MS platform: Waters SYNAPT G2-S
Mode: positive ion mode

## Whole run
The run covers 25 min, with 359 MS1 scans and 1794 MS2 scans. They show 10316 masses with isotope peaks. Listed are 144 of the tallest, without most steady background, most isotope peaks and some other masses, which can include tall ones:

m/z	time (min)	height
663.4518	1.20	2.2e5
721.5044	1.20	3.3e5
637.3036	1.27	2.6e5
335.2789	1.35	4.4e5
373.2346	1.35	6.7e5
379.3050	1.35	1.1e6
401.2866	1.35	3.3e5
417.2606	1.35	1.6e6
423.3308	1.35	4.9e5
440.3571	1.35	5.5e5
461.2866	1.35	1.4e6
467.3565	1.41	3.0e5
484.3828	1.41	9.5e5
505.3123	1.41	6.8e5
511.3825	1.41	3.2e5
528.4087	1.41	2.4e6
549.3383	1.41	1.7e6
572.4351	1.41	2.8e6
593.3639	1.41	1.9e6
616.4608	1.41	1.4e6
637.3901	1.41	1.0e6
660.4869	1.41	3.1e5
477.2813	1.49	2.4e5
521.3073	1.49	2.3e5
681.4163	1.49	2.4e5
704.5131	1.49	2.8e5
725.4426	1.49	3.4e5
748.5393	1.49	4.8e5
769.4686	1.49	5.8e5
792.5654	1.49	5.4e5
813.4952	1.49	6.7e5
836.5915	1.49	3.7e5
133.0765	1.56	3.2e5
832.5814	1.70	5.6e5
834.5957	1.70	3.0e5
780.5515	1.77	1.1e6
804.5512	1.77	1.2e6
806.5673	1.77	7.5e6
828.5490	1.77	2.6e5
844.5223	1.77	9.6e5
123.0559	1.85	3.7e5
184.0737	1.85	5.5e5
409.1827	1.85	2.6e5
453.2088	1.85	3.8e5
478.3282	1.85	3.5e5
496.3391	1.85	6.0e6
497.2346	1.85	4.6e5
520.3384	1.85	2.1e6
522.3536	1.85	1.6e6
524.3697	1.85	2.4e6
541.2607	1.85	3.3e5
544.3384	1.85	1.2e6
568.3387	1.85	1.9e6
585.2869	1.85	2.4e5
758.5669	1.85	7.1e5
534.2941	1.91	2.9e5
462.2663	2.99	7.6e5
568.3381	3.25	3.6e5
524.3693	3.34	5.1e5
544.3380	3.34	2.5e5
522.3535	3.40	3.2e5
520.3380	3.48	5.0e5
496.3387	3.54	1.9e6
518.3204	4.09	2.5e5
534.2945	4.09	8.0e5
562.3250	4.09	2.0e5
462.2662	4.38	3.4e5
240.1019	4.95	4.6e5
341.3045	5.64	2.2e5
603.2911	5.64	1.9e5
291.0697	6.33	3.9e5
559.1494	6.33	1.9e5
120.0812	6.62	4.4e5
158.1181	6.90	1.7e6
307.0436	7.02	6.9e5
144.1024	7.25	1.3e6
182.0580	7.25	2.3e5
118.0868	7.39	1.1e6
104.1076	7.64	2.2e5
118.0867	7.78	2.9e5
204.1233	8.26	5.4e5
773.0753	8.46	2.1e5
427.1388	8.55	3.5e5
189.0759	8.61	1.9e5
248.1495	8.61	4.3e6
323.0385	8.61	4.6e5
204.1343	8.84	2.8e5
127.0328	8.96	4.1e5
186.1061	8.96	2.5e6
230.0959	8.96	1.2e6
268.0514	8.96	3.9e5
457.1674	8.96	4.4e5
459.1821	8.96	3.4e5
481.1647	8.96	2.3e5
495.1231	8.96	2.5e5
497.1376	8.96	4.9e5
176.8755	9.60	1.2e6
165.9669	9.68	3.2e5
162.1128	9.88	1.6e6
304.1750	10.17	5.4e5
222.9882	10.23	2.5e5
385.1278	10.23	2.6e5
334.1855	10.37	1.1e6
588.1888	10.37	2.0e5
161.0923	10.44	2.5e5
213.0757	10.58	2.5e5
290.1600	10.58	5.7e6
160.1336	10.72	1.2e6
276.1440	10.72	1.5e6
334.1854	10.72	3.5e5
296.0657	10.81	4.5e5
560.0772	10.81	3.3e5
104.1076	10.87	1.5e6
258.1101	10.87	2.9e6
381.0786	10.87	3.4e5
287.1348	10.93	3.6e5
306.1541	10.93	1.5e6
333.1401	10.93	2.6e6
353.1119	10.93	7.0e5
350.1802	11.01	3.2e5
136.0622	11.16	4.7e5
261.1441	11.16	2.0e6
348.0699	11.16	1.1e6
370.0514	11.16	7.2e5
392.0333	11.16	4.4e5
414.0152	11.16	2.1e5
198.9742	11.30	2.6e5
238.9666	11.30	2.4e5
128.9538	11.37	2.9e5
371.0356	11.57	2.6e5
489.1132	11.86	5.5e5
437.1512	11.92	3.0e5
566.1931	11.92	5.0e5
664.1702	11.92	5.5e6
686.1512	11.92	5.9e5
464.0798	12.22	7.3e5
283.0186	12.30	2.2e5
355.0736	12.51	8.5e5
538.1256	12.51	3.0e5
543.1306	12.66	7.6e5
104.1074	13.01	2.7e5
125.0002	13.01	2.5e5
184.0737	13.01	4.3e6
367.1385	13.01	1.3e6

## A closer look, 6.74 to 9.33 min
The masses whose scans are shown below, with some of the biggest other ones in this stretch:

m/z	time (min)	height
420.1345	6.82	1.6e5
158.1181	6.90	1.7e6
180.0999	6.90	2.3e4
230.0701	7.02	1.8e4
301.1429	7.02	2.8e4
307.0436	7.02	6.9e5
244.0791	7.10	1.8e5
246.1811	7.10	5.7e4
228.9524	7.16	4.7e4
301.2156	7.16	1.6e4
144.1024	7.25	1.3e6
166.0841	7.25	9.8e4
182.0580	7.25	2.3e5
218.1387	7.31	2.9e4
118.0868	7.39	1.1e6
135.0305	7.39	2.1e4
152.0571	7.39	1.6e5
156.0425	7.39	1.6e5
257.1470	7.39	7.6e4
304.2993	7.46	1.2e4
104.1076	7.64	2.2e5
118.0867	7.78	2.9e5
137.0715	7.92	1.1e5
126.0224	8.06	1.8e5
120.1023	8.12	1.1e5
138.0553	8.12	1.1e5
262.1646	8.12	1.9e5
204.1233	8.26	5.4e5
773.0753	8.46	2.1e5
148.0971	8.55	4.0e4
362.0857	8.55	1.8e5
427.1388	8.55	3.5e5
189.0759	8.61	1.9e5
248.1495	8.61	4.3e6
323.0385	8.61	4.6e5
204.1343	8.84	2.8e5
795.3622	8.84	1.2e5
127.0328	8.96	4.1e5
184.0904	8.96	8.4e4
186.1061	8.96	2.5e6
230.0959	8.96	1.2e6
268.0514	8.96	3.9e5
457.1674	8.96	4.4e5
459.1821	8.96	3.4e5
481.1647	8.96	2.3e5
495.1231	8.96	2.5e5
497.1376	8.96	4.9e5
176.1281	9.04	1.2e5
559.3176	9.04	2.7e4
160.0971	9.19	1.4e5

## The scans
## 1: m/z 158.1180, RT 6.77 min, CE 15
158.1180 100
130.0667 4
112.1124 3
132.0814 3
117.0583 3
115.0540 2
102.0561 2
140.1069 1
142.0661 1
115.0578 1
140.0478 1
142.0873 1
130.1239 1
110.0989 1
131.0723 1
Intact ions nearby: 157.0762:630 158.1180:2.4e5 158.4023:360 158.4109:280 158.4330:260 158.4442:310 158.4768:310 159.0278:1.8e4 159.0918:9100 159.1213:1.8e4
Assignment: C8H16NO2+; most likely C8H15NO2 as [M+H]+. No structure assigned.

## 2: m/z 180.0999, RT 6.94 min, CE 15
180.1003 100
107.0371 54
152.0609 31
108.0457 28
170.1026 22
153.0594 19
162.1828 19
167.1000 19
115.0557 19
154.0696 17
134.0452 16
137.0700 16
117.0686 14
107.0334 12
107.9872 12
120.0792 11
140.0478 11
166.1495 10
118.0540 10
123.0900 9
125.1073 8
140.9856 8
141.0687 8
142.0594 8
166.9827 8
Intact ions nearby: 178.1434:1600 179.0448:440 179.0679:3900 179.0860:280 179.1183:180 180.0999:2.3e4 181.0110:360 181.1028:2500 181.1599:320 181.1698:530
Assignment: Comes out with scan 1, and the two masses fit one molecule, C8H15NO2, as [M+H]+ there and [M+Na]+ here. That would make the ion C8H15NNaO2+.

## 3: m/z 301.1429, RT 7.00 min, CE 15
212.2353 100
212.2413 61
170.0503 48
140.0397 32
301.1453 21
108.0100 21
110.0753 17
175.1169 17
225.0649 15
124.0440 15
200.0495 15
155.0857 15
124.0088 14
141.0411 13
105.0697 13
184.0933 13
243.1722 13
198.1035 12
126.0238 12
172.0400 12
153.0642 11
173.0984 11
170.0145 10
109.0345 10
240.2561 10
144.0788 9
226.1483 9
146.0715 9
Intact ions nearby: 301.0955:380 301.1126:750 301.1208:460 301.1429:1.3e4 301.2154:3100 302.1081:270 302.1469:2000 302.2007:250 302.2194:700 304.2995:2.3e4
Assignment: Mass differences fit C6H10O4 to 155.0857. Low-mass fragments fit 155.0857 C12H11+, 146.0715 C8H8N3+, 105.0697 C8H9+. Formula: undetermined. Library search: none.

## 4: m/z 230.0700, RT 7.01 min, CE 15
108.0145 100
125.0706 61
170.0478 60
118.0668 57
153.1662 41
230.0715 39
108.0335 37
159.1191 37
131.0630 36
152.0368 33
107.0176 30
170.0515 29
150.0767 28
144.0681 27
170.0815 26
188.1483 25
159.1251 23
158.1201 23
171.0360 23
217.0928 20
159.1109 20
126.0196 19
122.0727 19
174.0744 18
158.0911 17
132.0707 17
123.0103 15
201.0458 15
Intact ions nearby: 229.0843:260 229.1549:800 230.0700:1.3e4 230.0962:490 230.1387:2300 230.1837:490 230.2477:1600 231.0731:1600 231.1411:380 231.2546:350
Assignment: Formula: undetermined. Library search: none.

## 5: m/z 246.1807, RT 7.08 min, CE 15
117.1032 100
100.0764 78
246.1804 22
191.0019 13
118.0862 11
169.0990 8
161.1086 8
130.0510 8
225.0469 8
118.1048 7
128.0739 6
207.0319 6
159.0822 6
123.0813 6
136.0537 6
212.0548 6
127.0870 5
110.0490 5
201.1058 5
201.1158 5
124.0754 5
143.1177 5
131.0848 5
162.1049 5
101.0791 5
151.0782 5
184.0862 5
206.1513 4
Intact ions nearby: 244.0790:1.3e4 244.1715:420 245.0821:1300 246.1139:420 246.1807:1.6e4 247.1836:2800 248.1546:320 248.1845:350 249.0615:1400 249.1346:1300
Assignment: Candidate ion formulas, none certain: C11H24N3O3+, score 0.53. The first would be C11H23N3O3 as [M+H]+. Under C11H24N3O3+: assigned ions: 206.1513 C8H20N3O3+, 161.1086 C10H13N2+, 143.1177 C7H15N2O+, 130.0510 C5H8NO3+, 127.0870 C6H11N2O+, 124.0754 C7H10NO+, 123.0813 C8H11O+, 118.0862 C5H12NO2+, 117.1032 C5H13N2O+, 100.0764 C5H10NO+. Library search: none.

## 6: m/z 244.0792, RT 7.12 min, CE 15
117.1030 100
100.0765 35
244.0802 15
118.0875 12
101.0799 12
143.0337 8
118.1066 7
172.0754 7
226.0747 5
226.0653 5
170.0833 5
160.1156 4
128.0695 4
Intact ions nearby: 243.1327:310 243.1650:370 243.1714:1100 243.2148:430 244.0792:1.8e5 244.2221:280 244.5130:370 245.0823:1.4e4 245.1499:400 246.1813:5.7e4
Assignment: Low-mass fragments fit 100.0765 C5H10NO+. Formula: undetermined. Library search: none.

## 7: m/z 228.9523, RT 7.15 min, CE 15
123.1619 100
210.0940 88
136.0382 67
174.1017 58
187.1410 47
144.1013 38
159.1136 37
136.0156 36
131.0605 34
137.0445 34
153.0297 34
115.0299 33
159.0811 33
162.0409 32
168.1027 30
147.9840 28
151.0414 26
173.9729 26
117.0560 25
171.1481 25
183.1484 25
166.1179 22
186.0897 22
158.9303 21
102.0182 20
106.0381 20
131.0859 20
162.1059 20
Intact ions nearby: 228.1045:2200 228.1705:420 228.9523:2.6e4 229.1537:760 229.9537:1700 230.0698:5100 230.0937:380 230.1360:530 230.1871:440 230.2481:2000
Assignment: Formula: undetermined. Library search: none.

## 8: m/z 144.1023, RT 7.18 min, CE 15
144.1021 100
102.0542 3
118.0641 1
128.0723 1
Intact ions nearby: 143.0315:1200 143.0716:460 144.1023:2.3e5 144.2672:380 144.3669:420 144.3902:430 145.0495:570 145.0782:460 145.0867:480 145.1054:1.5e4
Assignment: Ion formula probably C7H14NO2+. A better scan would help confirm this.

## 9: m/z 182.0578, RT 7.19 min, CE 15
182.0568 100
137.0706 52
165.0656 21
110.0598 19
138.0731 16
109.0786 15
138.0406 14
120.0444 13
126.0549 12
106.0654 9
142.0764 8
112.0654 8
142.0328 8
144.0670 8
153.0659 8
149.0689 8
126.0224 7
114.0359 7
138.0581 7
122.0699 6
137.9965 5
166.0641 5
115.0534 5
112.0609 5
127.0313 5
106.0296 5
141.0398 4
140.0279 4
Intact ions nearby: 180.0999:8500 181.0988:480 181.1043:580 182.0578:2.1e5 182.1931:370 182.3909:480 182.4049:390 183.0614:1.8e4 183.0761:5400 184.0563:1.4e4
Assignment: Comes out with scan 8, and the two masses fit one molecule, C7H13NO2, as [M+H]+ there and [M+K]+ here. Without that clue: Low-mass fragments fit 106.0654 C7H8N+. Formula: undetermined. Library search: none.

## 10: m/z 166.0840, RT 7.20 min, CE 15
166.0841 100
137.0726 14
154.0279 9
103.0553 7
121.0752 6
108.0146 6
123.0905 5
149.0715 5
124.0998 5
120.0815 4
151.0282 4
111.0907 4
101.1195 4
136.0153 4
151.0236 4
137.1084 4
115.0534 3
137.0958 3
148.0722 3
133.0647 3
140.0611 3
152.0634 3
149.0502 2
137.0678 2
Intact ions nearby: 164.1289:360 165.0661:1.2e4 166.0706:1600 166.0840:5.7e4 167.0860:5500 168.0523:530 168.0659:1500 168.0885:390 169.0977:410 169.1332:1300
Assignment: Comes out with scan 8, and together they fit one molecule, C7H13NO2, as [M+H]+ there and [M+Na]+ here. The ion is then C7H13NNaO2+.

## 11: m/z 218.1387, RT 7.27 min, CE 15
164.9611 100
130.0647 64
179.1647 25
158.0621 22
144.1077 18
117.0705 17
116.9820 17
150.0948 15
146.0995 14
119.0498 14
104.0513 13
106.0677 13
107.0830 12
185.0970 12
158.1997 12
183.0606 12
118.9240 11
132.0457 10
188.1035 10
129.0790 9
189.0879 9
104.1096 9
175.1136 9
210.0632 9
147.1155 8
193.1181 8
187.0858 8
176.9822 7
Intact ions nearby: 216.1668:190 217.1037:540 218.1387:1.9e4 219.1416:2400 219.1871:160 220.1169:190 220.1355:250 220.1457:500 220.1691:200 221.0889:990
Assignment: Ion formula probably C10H20NO4+. A better scan would help confirm this. Much of the strong signal is not assigned to this ion.

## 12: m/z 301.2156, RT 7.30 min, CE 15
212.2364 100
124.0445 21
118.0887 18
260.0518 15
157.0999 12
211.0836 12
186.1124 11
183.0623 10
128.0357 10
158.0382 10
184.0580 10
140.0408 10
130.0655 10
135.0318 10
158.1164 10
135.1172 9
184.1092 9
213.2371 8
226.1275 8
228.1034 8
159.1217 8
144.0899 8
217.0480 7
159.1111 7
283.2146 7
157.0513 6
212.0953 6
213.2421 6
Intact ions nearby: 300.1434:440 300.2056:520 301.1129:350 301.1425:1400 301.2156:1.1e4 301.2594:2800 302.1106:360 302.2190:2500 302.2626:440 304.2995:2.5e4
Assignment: Low-mass fragments fit 157.0513 C8H5N4+, 135.1172 C10H15+. Formula: undetermined. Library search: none.

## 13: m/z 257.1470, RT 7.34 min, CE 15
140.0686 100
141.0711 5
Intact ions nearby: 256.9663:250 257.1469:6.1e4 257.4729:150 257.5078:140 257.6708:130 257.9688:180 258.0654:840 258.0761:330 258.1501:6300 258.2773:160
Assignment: Ion formula probably C10H22N2NaO4+. Estimated probability 0.84.
Peaks: 140.0686 = C5H11NNaO2+

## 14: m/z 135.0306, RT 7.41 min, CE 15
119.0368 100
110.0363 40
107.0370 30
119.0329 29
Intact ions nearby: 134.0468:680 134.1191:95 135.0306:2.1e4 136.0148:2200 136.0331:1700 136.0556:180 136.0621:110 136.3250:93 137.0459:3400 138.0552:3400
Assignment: Ion formula probably C5H3N4O+. This ion alone may not settle the call. Much of the strong signal is not assigned to this ion.

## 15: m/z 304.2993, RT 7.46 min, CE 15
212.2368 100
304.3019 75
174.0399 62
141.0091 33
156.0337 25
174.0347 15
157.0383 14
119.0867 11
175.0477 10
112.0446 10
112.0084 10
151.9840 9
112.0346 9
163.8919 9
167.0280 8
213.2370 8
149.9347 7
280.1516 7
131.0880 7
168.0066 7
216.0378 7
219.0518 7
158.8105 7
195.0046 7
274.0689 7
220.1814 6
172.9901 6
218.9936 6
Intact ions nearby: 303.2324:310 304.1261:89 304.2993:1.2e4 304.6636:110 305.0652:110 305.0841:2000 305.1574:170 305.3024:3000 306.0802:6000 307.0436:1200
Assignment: Ion formula probably C21H38N+.

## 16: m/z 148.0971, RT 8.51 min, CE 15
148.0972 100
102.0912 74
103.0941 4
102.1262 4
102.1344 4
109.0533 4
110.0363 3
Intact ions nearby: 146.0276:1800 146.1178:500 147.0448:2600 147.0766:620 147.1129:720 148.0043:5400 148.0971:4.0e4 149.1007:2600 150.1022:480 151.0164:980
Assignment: Ion formula probably C6H14NO3+. Estimated probability 0.75.
Peaks: 102.0912 = C5H12NO+; 148.0972 = C6H14NO3+ precursor

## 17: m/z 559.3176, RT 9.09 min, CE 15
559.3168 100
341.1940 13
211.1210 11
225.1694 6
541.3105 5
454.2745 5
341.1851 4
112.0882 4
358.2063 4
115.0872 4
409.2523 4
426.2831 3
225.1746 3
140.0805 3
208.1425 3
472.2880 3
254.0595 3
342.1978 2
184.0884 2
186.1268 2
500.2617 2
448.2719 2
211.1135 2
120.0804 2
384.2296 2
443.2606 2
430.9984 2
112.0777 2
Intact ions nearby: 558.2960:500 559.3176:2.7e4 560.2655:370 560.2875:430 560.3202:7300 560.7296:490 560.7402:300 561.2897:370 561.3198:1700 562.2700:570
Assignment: Mass differences fit H2O to 541.3105. Low-mass fragments fit 120.0804 C8H10N+, 115.0872 C5H11N2O+. Formula: undetermined. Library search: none.

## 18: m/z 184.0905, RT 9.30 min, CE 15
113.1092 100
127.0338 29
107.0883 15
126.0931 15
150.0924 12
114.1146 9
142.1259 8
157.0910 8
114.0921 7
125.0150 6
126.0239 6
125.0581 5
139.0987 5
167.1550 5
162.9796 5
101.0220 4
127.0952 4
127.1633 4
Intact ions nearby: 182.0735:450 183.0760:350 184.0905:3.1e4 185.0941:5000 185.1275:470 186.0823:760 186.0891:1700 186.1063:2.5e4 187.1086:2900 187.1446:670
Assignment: Formula: undetermined. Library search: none.

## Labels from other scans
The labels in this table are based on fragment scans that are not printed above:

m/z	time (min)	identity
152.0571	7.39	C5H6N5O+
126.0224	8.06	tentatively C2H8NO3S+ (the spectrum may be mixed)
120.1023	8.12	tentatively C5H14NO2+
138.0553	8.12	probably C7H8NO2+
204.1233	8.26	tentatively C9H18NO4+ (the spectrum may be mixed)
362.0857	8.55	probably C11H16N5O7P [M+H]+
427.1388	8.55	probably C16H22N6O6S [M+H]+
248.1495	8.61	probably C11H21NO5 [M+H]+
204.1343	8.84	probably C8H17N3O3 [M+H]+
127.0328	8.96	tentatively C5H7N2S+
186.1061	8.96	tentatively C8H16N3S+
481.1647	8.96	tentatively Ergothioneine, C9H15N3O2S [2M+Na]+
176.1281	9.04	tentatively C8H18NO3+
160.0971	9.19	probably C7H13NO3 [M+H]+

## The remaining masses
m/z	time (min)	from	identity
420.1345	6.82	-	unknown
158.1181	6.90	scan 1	probably C8H15NO2 [M+H]+
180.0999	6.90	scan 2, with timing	probably [M+Na]+ of the molecule that gives 158.1181 (C8H15NO2)
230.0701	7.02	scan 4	unknown
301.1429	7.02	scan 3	unknown
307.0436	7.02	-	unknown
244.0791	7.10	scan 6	unknown
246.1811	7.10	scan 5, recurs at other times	unknown (perhaps background, or a peak's tail)
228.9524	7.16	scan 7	unknown
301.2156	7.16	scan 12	unknown
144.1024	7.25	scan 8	tentatively C7H14NO2+, which with 166.0841 and 182.0580 fits [M+H]+ of C7H13NO2
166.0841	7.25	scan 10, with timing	probably [M+Na]+ of the molecule that gives 144.1024 (tentatively C7H13NO2)
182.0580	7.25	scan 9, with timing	probably [M+K]+ of the molecule that gives 144.1024 (tentatively C7H13NO2)
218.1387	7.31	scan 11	tentatively C10H20NO4+ (the spectrum may be mixed)
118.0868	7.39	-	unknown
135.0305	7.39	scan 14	tentatively C5H3N4O+ (the spectrum may be mixed)
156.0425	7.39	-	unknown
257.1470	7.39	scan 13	tentatively C10H22N2NaO4+
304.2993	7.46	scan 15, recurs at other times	tentatively C21H38N+ (perhaps background, or a peak's tail)
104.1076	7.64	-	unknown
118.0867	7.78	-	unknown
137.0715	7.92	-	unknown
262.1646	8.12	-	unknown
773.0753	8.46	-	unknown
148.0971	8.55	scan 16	tentatively C6H14NO3+
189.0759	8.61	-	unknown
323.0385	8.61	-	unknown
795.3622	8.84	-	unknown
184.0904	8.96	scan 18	unknown
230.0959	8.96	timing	probably [M+H]+ of the molecule that gives 481.1647 (tentatively Ergothioneine)
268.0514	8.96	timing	probably [M+K]+ of the molecule that gives 481.1647 (tentatively Ergothioneine)
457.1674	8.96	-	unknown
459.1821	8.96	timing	probably [2M+H]+ of the molecule that gives 481.1647 (tentatively Ergothioneine)
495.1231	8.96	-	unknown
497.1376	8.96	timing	probably [2M+K]+ of the molecule that gives 481.1647 (tentatively Ergothioneine)
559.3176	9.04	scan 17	unknown

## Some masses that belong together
- At 6.90 min, 2 masses probably come from one molecule, C8H15NO2: 158.1181 [M+H]+ and 180.0999 [M+Na]+.
- At 7.25 min, 3 masses probably come from one molecule, C7H13NO2: 144.1024 [M+H]+, 166.0841 [M+Na]+ and 182.0580 [M+K]+.
- At 8.96 min, 5 masses probably come from one molecule, tentatively Ergothioneine (C9H15N3O2S): 481.1647 [2M+Na]+, 230.0959 [M+H]+, 268.0514 [M+K]+, 459.1821 [2M+H]+ and 497.1376 [2M+K]+.